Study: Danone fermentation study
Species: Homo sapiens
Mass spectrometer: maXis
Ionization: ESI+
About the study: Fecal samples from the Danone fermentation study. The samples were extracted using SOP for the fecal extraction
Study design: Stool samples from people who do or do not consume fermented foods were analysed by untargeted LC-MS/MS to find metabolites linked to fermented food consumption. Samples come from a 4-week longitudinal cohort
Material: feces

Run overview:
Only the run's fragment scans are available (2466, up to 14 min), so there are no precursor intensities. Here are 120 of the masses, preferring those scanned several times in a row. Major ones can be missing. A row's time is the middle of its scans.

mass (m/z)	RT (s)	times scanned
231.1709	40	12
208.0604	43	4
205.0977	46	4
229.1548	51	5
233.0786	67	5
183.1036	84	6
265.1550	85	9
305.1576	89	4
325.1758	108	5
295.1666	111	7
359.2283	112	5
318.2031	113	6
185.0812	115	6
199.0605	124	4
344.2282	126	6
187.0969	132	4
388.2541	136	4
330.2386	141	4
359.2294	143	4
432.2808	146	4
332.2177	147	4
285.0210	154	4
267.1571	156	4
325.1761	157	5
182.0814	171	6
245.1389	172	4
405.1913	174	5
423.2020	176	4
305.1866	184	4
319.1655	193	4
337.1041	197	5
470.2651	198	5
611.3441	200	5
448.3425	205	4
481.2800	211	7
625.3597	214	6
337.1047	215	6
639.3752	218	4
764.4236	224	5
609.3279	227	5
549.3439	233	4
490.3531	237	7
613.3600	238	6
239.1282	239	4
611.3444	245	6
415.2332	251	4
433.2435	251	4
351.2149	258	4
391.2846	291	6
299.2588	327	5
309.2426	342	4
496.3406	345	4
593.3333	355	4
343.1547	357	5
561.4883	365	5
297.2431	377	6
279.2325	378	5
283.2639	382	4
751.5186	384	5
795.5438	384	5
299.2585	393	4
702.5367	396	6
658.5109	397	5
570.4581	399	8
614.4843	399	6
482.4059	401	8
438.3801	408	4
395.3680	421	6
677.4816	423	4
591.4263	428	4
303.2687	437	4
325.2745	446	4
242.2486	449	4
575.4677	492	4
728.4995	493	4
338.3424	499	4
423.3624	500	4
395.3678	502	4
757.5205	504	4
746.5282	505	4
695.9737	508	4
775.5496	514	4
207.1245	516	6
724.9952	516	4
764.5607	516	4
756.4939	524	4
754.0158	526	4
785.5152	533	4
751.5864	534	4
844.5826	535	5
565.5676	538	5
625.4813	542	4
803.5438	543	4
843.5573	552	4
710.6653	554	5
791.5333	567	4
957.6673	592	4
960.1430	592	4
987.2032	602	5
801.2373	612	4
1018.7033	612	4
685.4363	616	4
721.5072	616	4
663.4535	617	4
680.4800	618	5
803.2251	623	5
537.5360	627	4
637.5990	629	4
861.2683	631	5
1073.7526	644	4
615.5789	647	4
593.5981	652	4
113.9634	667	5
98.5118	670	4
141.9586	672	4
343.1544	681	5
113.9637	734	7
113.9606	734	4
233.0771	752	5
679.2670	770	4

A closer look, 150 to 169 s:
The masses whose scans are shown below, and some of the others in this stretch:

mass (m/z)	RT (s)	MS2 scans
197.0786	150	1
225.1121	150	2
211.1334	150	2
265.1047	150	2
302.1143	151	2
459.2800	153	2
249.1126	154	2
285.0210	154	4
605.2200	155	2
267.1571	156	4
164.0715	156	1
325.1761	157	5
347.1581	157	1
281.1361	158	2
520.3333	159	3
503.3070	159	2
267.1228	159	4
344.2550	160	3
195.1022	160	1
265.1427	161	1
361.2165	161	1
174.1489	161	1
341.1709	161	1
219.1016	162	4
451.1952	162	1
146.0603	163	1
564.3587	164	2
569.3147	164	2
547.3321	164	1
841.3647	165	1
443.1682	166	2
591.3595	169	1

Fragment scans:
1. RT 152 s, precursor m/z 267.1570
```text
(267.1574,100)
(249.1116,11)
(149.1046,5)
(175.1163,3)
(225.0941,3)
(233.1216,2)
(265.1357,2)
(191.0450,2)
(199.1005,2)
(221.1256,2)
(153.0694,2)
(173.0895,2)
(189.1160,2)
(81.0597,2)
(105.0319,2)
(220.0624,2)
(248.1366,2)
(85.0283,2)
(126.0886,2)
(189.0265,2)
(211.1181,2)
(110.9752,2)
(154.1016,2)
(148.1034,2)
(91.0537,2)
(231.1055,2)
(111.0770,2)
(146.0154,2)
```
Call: Ion formula C13H24NaO4+; adduct and structure open. A better scan would help confirm this.

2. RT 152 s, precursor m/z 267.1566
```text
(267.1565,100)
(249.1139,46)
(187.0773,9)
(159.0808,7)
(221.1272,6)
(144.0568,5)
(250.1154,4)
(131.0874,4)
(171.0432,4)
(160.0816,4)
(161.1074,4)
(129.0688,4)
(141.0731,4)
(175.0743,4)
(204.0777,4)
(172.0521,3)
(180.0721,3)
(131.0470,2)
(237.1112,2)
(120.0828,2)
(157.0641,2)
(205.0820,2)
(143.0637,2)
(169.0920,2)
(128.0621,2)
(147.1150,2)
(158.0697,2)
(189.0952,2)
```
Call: Ion formula C13H24NaO4+; adduct and structure open. A better scan would help confirm this.

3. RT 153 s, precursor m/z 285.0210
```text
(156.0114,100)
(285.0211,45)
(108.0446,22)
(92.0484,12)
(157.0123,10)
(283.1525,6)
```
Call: Likely Sulfachloropyridazine, Nc1ccc(S(=O)(=O)Nc2ccc(Cl)nn2)cc1 (C10H9ClN4O2S, [M+H]+). A better scan would help confirm this.
Structure candidates for C10H9ClN4O2S [M+H]+, most likely first:
- 0.74 Sulfachloropyridazine, Nc1ccc(S(=O)(=O)Nc2ccc(Cl)nn2)cc1
- 0.14 Sulfaclozine, Nc1ccc(S(=O)(=O)Nc2cncc(Cl)n2)cc1
- 0.12 not listed
Peaks:
- m/z 108.0446 C6H6NO+
- m/z 156.0114 C6H6NO2S+ (*S(=O)(=O)c1ccc(N)cc1)
- m/z 285.0211 precursor

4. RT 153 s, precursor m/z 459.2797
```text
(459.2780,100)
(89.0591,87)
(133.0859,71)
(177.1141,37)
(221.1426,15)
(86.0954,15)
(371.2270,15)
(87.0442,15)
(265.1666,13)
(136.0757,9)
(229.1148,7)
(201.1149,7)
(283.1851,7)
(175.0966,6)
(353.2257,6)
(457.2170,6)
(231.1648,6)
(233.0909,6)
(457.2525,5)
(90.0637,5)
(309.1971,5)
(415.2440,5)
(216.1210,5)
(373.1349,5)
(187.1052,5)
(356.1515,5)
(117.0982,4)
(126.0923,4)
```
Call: By mass alone: 136.0757 C8H10NO+, 133.0859 C6H13O3+, 89.0591 C4H9O2+, 87.0442 C4H7O2+. Possible markers: 133.0859 (polyethylene glycol unit), 89.0591 (polyethylene glycol unit).

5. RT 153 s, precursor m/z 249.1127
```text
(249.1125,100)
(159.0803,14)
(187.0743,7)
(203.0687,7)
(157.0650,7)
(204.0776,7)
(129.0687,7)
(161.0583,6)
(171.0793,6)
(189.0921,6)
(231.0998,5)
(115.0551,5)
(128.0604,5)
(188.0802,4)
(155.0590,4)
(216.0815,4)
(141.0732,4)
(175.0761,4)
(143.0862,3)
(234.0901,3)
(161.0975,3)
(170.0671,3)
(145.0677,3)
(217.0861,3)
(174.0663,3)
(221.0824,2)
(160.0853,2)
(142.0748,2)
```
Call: Ion formula C14H17O4+; adduct and structure open. A better scan would help confirm this.

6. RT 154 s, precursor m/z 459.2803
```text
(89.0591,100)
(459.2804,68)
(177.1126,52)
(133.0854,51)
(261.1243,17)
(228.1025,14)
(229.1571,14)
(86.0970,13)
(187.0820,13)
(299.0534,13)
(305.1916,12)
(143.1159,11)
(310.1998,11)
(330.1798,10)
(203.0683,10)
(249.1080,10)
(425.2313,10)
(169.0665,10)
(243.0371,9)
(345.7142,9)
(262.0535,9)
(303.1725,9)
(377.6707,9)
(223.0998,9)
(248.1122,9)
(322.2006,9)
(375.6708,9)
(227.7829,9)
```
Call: By mass alone: 89.0591 C4H9O2+, 86.0970 C5H12N+. Possible markers: 89.0591 (polyethylene glycol unit).

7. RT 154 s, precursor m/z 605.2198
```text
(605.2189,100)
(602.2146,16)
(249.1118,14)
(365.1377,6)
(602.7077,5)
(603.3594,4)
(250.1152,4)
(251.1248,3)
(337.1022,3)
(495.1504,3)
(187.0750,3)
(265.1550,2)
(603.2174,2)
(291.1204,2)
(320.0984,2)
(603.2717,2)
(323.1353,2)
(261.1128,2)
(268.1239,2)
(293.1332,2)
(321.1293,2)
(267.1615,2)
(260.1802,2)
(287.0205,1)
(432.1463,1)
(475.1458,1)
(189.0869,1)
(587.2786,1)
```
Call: Tentative composition C28H38NaO13+.

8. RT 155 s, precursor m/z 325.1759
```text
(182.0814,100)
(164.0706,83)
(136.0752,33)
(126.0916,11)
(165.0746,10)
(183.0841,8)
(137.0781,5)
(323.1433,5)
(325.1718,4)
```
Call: Tentative composition C16H25N2O5+. A better scan would help confirm this.
Peaks:
- m/z 126.0916 C7H12NO+
- m/z 136.0752 C8H10NO+
- m/z 164.0706 C9H10NO2+
- m/z 182.0814 C9H12NO3+
- m/z 325.1718 precursor

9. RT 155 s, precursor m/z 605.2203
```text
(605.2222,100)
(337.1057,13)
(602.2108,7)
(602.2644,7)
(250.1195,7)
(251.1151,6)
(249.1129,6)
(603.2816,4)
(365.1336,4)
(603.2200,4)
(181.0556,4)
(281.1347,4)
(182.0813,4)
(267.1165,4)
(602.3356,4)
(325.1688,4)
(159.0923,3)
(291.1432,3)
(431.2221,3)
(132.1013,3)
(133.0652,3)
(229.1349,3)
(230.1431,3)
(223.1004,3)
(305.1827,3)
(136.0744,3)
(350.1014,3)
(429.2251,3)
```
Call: Tentative composition C28H38NaO13+. A better scan would help confirm this.

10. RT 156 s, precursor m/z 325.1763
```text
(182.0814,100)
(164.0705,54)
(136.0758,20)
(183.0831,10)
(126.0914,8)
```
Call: Tentative composition C16H25N2O5+. A better scan would help confirm this.
Peaks:
- m/z 126.0914 C7H12NO+
- m/z 136.0758 C8H10NO+
- m/z 164.0705 C9H10NO2+
- m/z 182.0814 C9H12NO3+

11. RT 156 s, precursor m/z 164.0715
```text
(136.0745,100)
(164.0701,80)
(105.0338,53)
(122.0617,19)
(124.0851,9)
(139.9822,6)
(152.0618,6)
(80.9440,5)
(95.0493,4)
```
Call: Tentative composition C9H10NO2+. A better scan would help confirm this.

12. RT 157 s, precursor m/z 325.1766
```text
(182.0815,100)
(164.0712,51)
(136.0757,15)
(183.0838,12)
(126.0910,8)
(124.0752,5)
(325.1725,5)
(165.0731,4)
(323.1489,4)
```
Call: Ion C16H25N2O5+, likely [M+H]+ of C16H24N2O5; structure open. A better scan would help confirm this.
Peaks:
- m/z 124.0752 C7H10NO+
- m/z 126.0910 C7H12NO+
- m/z 136.0757 C8H10NO+
- m/z 164.0712 C9H10NO2+
- m/z 182.0815 C9H12NO3+
- m/z 325.1725 precursor

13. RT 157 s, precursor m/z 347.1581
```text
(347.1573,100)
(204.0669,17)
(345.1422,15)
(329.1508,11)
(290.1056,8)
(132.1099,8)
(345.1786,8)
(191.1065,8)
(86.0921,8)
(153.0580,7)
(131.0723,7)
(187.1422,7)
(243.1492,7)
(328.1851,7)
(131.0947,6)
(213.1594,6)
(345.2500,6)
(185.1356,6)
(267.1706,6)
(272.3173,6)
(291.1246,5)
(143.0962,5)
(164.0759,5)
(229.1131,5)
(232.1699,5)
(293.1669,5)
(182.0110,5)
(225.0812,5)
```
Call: Elutes with scan 12, and the two masses fit one molecule, C16H24N2O5, as [M+H]+ there and [M+Na]+ here. The ion is then C16H24N2NaO5+.

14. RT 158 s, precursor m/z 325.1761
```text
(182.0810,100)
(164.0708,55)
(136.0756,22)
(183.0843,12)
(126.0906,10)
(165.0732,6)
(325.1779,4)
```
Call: Ion C16H25N2O5+, likely [M+H]+ of C16H24N2O5; structure open. A better scan would help confirm this.
Peaks:
- m/z 126.0906 C7H12NO+
- m/z 136.0756 C8H10NO+
- m/z 164.0708 C9H10NO2+
- m/z 182.0810 C9H12NO3+
- m/z 325.1779 precursor

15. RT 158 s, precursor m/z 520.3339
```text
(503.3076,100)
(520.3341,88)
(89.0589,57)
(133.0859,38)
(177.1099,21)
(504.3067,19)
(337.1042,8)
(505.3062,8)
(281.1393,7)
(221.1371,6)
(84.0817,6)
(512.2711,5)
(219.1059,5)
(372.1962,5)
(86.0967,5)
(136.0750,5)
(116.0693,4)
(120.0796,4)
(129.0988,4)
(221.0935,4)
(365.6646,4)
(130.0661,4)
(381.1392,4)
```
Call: Likely undecaethylene glycol, OCCOCCOCCOCCOCCOCCOCCOCCOCCOCCOCCO (C22H46O12, [M+NH4]+). A better scan would help confirm this.
Structure candidates for C22H46O12 [M+NH4]+, most likely first:
- 0.78 undecaethylene glycol, OCCOCCOCCOCCOCCOCCOCCOCCOCCOCCOCCO
- 0.22 not listed
Peaks:
- m/z 89.0589 C4H9O2+ (*CCOCCO)
- m/z 133.0859 C6H13O3+ (*CCOCCOCCO)
- m/z 281.1393 C15H21O5+
- m/z 503.3076 C22H47O12+ (loss of NH3)
- m/z 520.3341 precursor

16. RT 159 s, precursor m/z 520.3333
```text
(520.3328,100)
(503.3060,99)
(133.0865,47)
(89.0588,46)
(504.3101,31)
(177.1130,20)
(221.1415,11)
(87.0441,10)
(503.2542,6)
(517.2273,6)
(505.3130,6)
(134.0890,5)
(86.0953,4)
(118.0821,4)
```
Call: Likely undecaethylene glycol, OCCOCCOCCOCCOCCOCCOCCOCCOCCOCCOCCO (C22H46O12, [M+NH4]+). A better scan would help confirm this.
Structure candidates for C22H46O12 [M+NH4]+, most likely first:
- 0.78 undecaethylene glycol, OCCOCCOCCOCCOCCOCCOCCOCCOCCOCCOCCO
- 0.22 not listed
Peaks:
- m/z 87.0441 C4H7O2+
- m/z 89.0588 C4H9O2+ (*CCOCCO)
- m/z 133.0865 C6H13O3+ (*CCOCCOCCO)
- m/z 177.1130 C8H17O4+ (*CCOCCOCCOCCO)
- m/z 221.1415 C13H19NO2+•
- m/z 503.3060 C22H47O12+ (loss of NH3)
- m/z 520.3328 precursor

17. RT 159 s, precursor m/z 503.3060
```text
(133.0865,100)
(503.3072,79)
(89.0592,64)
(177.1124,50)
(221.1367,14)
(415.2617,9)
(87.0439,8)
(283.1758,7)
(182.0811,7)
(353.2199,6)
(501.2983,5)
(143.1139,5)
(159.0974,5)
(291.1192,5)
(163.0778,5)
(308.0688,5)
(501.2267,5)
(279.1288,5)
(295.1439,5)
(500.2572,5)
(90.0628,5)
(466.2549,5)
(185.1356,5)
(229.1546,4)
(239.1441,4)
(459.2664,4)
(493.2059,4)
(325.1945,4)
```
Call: Elutes with scan 15, and together they fit one molecule, C22H46O12, as [M+NH4]+ there and [M+H]+ here. Likely undecaethylene glycol, OCCOCCOCCOCCOCCOCCOCCOCCOCCOCCOCCO (C22H46O12, [M+H]+). Likely class: Organooxygen compounds. A better scan would help confirm this.
Structure candidates for C22H46O12 [M+H]+, most likely first:
- 0.78 undecaethylene glycol, OCCOCCOCCOCCOCCOCCOCCOCCOCCOCCOCCO
- 0.22 not listed
Peaks:
- m/z 87.0439 C4H7O2+
- m/z 89.0592 C4H9O2+ (*CCOCCO)
- m/z 133.0865 C6H13O3+ (*CCOCCOCCO)
- m/z 177.1124 C8H17O4+ (*CCOCCOCCOCCO)
- m/z 283.1758 C12H27O7+ (*OCCOCCOCCOCCOCCOCCO)
- m/z 503.3072 precursor

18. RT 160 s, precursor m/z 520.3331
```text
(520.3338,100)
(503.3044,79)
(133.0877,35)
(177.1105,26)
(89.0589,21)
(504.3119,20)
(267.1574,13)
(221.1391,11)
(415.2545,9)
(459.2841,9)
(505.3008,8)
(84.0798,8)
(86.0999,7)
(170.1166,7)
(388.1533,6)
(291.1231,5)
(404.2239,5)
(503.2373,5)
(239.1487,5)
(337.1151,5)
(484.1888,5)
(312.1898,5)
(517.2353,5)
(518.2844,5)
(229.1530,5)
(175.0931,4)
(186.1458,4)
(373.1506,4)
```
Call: Tentative composition C22H50NO12+.
Peaks:
- m/z 89.0589 C4H9O2+
- m/z 170.1166 C9H16NO2+
- m/z 221.1391 C10H21O5+
- m/z 239.1487 C10H23O6+
- m/z 415.2545 C18H39O10+
- m/z 503.3044 C22H47O12+ (loss of NH3)
- m/z 520.3338 precursor

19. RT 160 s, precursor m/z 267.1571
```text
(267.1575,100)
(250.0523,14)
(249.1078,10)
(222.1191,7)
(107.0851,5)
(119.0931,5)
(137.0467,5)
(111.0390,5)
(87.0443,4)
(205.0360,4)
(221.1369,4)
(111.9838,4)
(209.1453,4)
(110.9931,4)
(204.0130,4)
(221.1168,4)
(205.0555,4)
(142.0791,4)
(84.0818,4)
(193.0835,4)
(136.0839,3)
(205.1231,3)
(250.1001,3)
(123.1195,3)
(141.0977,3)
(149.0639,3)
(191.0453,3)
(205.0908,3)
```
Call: By mass alone: 107.0851 C8H11+, 87.0443 C4H7O2+.

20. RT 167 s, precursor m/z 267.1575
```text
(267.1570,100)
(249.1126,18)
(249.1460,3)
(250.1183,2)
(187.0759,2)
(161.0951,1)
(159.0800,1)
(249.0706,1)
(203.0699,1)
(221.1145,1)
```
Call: Ion formula C13H24NaO4+; adduct and structure open.

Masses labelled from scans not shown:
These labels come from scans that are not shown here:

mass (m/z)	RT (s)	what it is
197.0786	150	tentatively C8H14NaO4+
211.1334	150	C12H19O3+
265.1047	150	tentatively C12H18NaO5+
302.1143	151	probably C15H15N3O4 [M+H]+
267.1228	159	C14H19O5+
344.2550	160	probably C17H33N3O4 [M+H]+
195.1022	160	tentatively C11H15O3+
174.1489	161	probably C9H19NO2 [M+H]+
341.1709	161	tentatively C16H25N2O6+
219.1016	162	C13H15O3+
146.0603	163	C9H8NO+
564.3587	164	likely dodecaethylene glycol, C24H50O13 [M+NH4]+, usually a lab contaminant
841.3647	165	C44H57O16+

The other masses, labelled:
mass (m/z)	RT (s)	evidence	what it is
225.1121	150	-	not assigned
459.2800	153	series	likely a PEG-type polymer or detergent, one of a series with steps of C2H4O
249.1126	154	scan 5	probably C14H17O4+
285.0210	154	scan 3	likely Sulfachloropyridazine, C10H9ClN4O2S [M+H]+, often an added standard
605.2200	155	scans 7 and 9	tentatively C28H38NaO13+
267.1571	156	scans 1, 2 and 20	probably C13H24NaO4+
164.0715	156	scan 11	tentatively C9H10NO2+
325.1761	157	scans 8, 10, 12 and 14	probably C16H24N2O5 [M+H]+
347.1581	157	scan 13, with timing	probably [M+Na]+ of the molecule that gives 325.1761 (C16H24N2O5)
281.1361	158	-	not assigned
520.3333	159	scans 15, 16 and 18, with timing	probably [M+NH4]+ of the molecule that gives 503.3070 (likely undecaethylene glycol), usually a lab contaminant
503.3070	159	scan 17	likely undecaethylene glycol, C22H46O12 [M+H]+, usually a lab contaminant
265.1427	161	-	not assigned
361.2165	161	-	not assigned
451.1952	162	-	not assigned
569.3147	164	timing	probably [M+Na]+ of the molecule that gives 564.3587 (likely dodecaethylene glycol), usually a lab contaminant
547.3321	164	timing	probably [M+H]+ of the molecule that gives 564.3587 (likely dodecaethylene glycol), usually a lab contaminant
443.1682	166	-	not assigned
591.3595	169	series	likely a PEG-type polymer or detergent, one of a series with steps of C2H4O

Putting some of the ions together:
- At 157 s, 2 masses probably come from one molecule, C16H24N2O5: 325.1761 [M+H]+ and 347.1581 [M+Na]+.
- At 159 s, 2 masses probably come from one molecule, likely undecaethylene glycol (C22H46O12), usually a lab contaminant: 503.3070 [M+H]+ and 520.3333 [M+NH4]+.
- At 164 s, 3 masses probably come from one molecule, likely dodecaethylene glycol (C24H50O13), usually a lab contaminant: 564.3587 [M+NH4]+, 547.3321 [M+H]+ and 569.3147 [M+Na]+.